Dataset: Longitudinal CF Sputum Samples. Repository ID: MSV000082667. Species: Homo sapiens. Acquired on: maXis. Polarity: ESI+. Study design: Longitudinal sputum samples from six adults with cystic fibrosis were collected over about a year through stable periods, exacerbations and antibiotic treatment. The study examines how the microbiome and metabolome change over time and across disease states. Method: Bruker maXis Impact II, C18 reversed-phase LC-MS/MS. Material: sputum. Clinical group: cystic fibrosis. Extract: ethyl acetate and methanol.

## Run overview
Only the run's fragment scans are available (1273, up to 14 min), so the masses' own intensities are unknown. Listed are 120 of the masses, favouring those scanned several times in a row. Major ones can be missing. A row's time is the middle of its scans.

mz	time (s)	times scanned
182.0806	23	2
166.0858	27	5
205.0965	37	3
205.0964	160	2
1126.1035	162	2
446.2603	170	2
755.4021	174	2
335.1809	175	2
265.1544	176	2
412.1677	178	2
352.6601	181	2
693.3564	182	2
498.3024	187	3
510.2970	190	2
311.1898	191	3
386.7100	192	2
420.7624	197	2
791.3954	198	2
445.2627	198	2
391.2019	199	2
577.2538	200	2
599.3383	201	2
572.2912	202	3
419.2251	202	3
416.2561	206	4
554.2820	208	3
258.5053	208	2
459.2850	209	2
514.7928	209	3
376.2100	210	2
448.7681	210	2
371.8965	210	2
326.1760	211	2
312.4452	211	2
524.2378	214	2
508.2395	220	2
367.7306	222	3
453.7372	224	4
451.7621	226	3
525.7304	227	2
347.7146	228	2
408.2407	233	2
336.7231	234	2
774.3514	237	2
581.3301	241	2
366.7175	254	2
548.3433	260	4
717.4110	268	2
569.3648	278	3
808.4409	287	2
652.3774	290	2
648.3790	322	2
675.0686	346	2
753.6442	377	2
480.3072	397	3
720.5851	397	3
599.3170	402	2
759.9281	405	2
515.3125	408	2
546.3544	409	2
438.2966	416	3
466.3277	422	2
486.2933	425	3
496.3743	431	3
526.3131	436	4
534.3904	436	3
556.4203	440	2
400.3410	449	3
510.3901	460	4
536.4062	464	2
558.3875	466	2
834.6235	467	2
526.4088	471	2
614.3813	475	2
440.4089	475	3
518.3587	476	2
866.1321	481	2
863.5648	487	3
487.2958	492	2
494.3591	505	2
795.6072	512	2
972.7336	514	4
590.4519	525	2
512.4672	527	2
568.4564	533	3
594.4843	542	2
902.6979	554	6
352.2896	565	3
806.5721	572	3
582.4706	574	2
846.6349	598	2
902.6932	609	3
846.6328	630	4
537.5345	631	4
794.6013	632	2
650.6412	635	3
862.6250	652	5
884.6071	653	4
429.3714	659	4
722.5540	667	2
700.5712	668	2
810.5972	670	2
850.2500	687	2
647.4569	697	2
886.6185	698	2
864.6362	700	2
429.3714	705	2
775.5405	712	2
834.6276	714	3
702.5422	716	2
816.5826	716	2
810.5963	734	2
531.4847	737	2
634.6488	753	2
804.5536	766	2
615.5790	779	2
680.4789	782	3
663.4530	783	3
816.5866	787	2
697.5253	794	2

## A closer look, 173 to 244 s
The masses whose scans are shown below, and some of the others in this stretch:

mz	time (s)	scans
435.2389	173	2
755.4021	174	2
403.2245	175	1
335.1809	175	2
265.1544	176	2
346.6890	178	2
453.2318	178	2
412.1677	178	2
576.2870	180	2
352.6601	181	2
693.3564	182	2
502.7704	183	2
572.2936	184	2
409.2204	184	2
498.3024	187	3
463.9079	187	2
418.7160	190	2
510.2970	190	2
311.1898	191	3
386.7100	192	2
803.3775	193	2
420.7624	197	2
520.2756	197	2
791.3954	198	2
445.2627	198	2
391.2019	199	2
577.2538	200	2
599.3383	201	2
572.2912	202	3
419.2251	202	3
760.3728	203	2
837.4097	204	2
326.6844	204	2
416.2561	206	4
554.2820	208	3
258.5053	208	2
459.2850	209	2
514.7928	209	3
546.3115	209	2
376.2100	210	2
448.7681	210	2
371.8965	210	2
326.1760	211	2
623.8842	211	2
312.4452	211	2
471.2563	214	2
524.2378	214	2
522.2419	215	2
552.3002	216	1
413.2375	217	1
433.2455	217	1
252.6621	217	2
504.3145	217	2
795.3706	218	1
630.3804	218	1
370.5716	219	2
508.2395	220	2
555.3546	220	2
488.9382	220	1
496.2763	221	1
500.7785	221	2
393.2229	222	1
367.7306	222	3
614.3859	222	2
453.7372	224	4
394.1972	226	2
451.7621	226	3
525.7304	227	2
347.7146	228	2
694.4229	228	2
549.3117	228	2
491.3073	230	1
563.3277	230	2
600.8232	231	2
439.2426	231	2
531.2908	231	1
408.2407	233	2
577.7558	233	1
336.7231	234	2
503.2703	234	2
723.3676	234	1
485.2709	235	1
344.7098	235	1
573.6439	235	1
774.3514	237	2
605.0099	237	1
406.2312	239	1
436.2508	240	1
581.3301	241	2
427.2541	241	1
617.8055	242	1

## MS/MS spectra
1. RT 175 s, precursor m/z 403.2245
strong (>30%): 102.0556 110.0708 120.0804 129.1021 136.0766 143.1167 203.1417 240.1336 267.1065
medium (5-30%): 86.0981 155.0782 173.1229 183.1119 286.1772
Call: By mass alone: 129.1021 C6H13N2O+, 120.0804 C8H10N+, 110.0708 C5H8N3+, 102.0556 C4H8NO2+. Possible markers: 120.0804 (phenylalanine immonium), 110.0708 (histidine immonium). No confident formula. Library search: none.

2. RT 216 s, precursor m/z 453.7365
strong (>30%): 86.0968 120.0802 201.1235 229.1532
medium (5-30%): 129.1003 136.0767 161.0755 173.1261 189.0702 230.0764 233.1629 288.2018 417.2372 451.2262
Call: By mass alone: 120.0802 C8H10N+, 86.0968 C5H12N+. Possible markers: 120.0802 (phenylalanine immonium), 86.0968 (leucine or isoleucine immonium). No confident formula. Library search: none.

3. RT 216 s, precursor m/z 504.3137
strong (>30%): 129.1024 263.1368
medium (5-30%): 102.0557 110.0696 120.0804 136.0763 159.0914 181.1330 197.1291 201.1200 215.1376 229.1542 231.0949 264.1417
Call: By mass alone: 159.0914 C10H11N2+, 136.0763 C8H10NO+, 129.1024 C6H13N2O+, 120.0804 C8H10N+, 102.0557 C4H8NO2+. Possible markers: 159.0914 (tryptophan immonium), 120.0804 (phenylalanine immonium). No confident formula. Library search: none.

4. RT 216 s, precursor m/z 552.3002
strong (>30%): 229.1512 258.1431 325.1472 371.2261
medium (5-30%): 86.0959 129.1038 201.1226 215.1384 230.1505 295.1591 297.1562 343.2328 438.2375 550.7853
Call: Best ion formula, uncertain: C26H42N5O8+.
Peaks:
- 86.0959 C5H12N+
- 201.1226 C9H17N2O3+
- 215.1384 C10H19N2O3+
- 258.1431 C11H20N3O4+
- 295.1591 C10H23N4O6+
- 343.2328 C16H31N4O4+
- 371.2261 C17H31N4O5+
- 438.2375 C25H32N3O4+

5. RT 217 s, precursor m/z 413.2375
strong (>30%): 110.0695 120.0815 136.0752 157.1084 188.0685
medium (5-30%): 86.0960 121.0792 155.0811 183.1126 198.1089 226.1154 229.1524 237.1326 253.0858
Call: By mass alone: 86.0960 C5H12N+. Possible markers: 86.0960 (leucine or isoleucine immonium). No confident formula. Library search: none.

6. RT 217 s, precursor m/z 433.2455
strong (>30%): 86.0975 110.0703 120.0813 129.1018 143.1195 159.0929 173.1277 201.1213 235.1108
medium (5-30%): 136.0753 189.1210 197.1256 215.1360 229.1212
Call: By mass alone: 120.0813 C8H10N+, 110.0703 C5H8N3+. Possible markers: 120.0813 (phenylalanine immonium), 110.0703 (histidine immonium). No confident formula. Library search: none.

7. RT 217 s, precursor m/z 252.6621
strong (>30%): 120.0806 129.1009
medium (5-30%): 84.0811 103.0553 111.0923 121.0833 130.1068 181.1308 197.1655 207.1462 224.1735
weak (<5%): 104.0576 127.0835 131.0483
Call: No confident formula. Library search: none.

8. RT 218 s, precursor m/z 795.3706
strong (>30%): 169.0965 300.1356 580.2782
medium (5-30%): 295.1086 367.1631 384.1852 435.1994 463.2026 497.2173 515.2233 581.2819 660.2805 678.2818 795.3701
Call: Best ion formula, uncertain: C35H55N8O11S+.

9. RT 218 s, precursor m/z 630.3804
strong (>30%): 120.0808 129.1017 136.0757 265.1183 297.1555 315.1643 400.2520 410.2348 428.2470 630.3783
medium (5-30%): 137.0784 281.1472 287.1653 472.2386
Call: Best ion formula, uncertain: C28H52N7O9+.
Peaks:
- 120.0808 C8H10N+
- 129.1017 C6H13N2O+
- 136.0757 C8H10NO+
- 287.1653 C7H23N6O6+
- 297.1555 C13H21N4O4+
- 472.2386 C20H34N5O8+
- 630.3783 C28H52N7O9+ precursor

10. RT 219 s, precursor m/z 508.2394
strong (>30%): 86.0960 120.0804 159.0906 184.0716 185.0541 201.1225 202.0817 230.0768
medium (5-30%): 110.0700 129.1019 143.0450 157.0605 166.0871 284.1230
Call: By mass alone: 159.0906 C10H11N2+, 120.0804 C8H10N+, 86.0960 C5H12N+. Possible markers: 159.0906 (tryptophan immonium), 120.0804 (phenylalanine immonium). No confident formula. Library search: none.

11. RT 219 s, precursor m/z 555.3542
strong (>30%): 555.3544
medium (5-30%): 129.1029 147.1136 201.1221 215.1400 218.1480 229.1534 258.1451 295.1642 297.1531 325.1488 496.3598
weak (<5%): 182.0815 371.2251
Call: No confident formula. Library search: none.

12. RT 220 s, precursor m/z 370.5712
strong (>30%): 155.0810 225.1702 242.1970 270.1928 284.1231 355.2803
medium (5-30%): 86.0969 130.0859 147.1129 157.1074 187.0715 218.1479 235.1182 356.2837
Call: By mass alone: 157.1074 C6H13N4O+, 86.0969 C5H12N+. Possible markers: 86.0969 (leucine or isoleucine immonium). No confident formula. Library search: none.

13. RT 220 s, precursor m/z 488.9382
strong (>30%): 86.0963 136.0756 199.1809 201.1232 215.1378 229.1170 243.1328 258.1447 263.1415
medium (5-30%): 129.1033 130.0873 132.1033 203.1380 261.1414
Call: By mass alone: 136.0756 C8H10NO+, 86.0963 C5H12N+. Possible markers: 136.0756 (tyrosine immonium), 86.0963 (leucine or isoleucine immonium). No confident formula. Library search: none.

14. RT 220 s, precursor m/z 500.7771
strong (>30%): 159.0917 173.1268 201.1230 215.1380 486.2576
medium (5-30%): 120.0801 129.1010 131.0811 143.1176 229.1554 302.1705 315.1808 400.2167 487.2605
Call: By mass alone: 131.0811 C5H11N2O2+, 120.0801 C8H10N+. Possible markers: 120.0801 (phenylalanine immonium). No confident formula. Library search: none.

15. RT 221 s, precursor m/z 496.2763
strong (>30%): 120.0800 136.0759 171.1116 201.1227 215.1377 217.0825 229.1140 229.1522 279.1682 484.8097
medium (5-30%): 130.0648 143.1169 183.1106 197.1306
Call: By mass alone: 136.0759 C8H10NO+, 130.0648 C9H8N+, 120.0800 C8H10N+. Possible markers: 136.0759 (tyrosine immonium), 130.0648 (indole methylene), 120.0800 (phenylalanine immonium). No confident formula. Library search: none.

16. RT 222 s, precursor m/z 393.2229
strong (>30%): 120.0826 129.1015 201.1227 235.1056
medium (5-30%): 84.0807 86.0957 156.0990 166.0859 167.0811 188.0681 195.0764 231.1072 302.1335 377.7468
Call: By mass alone: 86.0957 C5H12N+, 84.0807 C5H10N+. Possible markers: 86.0957 (leucine or isoleucine immonium), 84.0807 (lysine or pipecolate immonium). No confident formula. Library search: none.

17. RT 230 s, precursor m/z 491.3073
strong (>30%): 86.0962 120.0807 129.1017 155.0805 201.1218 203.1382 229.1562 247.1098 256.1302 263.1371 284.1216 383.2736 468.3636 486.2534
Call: By mass alone: 120.0807 C8H10N+, 86.0962 C5H12N+. Possible markers: 120.0807 (phenylalanine immonium), 86.0962 (leucine or isoleucine immonium). No confident formula. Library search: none.

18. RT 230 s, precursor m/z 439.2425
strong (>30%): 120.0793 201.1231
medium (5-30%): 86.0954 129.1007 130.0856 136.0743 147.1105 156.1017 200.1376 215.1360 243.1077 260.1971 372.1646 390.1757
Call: Best ion formula, uncertain: C22H35N2O7+. This scan alone may not settle the call.
Peaks:
- 86.0954 C5H12N+
- 130.0856 C6H12NO2+
- 136.0743 C8H10NO+
- 156.1017 C8H14NO2+
- 201.1231 C9H17N2O3+

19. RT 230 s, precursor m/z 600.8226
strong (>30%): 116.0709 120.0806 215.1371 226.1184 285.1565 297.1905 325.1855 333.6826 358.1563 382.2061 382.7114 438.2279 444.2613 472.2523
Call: By mass alone: 120.0806 C8H10N+, 116.0709 C5H10NO2+. Possible markers: 120.0806 (phenylalanine immonium). No confident formula. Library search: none.

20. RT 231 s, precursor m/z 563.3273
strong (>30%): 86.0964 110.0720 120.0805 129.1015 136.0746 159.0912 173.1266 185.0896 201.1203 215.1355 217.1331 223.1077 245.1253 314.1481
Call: By mass alone: 159.0912 C10H11N2+, 120.0805 C8H10N+, 86.0964 C5H12N+. Possible markers: 159.0912 (tryptophan immonium), 120.0805 (phenylalanine immonium), 86.0964 (leucine or isoleucine immonium). No confident formula. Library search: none.

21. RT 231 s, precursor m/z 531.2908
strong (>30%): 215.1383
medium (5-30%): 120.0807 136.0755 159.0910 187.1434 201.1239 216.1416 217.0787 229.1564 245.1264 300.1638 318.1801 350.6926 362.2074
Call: By mass alone: 159.0910 C10H11N2+, 120.0807 C8H10N+. Possible markers: 120.0807 (phenylalanine immonium). No confident formula. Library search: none.

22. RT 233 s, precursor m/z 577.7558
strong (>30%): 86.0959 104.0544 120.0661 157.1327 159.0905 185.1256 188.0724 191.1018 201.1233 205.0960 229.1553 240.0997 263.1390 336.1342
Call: By mass alone: 159.0905 C10H11N2+, 120.0661 C4H10NO3+, 86.0959 C5H12N+. Possible markers: 159.0905 (tryptophan immonium), 86.0959 (leucine or isoleucine immonium). No confident formula. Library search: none.

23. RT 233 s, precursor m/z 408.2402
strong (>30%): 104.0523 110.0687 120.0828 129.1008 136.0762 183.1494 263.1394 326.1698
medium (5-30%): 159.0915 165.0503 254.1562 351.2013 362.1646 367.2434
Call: By mass alone: 159.0915 C10H11N2+, 136.0762 C8H10NO+. Possible markers: 159.0915 (tryptophan immonium), 136.0762 (tyrosine immonium). No confident formula. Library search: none.

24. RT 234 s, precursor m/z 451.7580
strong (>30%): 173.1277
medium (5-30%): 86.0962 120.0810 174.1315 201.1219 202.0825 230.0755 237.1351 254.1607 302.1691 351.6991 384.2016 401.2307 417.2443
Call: By mass alone: 120.0810 C8H10N+, 86.0962 C5H12N+. No confident formula. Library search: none.

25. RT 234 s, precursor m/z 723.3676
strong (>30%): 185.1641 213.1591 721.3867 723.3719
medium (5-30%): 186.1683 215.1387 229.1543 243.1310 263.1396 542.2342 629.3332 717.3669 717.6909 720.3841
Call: No confident formula. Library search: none.

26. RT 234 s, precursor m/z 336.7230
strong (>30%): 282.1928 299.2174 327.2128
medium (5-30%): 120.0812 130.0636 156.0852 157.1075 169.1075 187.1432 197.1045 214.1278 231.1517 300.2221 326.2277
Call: By mass alone: 120.0812 C8H10N+. Possible markers: 120.0812 (phenylalanine immonium). No confident formula. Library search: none.

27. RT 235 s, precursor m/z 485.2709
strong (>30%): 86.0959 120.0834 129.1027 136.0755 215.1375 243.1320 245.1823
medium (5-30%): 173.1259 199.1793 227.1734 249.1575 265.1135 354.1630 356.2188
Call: Best ion formula, uncertain: C21H37N6O7+. This spectrum alone may not be enough to confirm it.
Peaks:
- 86.0959 C5H12N+
- 129.1027 C6H13N2O+
- 136.0755 C8H10NO+
- 199.1793 C11H23N2O+
- 215.1375 C10H19N2O3+
- 265.1135 C8H17N4O6+

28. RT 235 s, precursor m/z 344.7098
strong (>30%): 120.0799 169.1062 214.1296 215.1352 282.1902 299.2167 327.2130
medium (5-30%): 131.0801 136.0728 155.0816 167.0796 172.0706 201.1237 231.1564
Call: By mass alone: 131.0801 C5H11N2O2+, 120.0799 C8H10N+. Possible markers: 120.0799 (phenylalanine immonium). No confident formula. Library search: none.

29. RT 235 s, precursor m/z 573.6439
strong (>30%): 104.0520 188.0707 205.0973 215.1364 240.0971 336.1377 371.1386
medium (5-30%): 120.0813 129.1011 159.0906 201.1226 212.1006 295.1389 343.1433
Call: By mass alone: 159.0906 C10H11N2+, 120.0813 C8H10N+. Possible markers: 159.0906 (tryptophan immonium). No confident formula. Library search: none.

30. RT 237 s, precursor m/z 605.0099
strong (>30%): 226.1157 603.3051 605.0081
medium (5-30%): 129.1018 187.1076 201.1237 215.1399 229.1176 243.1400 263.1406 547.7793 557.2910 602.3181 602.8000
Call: No confident formula. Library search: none.

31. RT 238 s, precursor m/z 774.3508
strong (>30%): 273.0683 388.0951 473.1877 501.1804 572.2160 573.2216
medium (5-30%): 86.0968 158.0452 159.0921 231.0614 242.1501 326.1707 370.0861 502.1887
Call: By mass alone: 86.0968 C5H12N+. Possible markers: 86.0968 (leucine or isoleucine immonium). No confident formula. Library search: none.

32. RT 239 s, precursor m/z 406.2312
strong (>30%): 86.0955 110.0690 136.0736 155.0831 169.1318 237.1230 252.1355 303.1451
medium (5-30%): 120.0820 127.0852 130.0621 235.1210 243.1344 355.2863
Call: By mass alone: 86.0955 C5H12N+. Possible markers: 86.0955 (leucine or isoleucine immonium). No confident formula. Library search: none.

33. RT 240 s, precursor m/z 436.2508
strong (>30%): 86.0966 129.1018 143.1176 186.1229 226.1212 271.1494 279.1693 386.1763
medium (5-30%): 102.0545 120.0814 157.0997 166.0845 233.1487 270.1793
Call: By mass alone: 120.0814 C8H10N+, 102.0545 C4H8NO2+, 86.0966 C5H12N+. Possible markers: 120.0814 (phenylalanine immonium), 86.0966 (leucine or isoleucine immonium). No confident formula. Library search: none.

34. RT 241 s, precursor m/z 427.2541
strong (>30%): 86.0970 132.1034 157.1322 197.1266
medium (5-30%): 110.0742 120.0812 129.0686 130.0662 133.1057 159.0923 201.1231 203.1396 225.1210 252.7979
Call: Best ion formula, uncertain: C20H35N4O6+.

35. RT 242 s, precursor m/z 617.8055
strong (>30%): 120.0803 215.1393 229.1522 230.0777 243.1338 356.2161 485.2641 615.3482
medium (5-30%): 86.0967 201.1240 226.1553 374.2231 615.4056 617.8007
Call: By mass alone: 120.0803 C8H10N+, 86.0967 C5H12N+. Possible markers: 120.0803 (phenylalanine immonium), 86.0967 (leucine or isoleucine immonium). No confident formula. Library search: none.

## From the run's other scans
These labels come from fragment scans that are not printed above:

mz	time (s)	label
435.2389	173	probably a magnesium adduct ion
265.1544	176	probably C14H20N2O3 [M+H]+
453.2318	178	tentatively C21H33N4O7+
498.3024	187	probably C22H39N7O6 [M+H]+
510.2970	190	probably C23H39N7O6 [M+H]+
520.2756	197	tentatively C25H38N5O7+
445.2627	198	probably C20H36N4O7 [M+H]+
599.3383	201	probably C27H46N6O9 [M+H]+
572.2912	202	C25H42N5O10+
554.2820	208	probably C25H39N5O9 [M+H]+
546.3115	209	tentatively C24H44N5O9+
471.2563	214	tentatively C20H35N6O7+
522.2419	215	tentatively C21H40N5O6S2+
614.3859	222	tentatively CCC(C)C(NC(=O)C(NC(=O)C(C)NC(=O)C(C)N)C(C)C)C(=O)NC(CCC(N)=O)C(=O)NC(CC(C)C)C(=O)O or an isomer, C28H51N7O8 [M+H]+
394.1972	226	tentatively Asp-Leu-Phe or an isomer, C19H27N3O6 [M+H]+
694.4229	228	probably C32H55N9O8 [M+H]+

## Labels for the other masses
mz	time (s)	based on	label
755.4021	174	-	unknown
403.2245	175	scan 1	unknown
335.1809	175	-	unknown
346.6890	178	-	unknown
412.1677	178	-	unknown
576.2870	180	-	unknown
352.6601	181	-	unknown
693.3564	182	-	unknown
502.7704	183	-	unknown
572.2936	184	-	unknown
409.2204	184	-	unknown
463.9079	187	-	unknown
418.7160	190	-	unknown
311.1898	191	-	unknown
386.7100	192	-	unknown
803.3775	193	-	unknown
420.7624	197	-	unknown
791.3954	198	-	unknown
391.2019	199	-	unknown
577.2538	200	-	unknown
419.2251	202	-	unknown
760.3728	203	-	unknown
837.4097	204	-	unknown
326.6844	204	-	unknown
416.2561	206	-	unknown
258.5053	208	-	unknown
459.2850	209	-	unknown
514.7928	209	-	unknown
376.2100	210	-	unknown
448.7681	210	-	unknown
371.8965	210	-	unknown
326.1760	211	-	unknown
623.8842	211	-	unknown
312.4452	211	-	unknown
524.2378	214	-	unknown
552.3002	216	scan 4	tentatively C26H42N5O8+
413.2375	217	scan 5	unknown
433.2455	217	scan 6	unknown
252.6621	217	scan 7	unknown
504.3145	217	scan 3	unknown
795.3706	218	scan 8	tentatively C35H55N8O11S+
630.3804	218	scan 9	tentatively C28H52N7O9+
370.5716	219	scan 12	unknown
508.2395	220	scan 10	unknown
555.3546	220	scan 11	unknown
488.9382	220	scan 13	unknown
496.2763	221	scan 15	unknown
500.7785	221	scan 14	unknown
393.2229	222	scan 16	unknown
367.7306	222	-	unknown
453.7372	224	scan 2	unknown
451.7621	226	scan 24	unknown
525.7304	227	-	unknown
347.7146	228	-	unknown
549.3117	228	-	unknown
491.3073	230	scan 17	unknown
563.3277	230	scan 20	unknown
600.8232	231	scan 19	unknown
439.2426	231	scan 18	tentatively C22H35N2O7+
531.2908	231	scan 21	unknown
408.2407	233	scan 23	unknown
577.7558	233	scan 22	unknown
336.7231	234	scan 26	unknown
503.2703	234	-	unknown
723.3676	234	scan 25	unknown
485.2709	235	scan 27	tentatively C21H37N6O7+
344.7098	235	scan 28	unknown
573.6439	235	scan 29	unknown
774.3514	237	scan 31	unknown
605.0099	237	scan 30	unknown
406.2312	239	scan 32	unknown
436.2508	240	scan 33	unknown
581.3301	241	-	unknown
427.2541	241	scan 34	tentatively C20H35N4O6+
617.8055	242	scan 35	unknown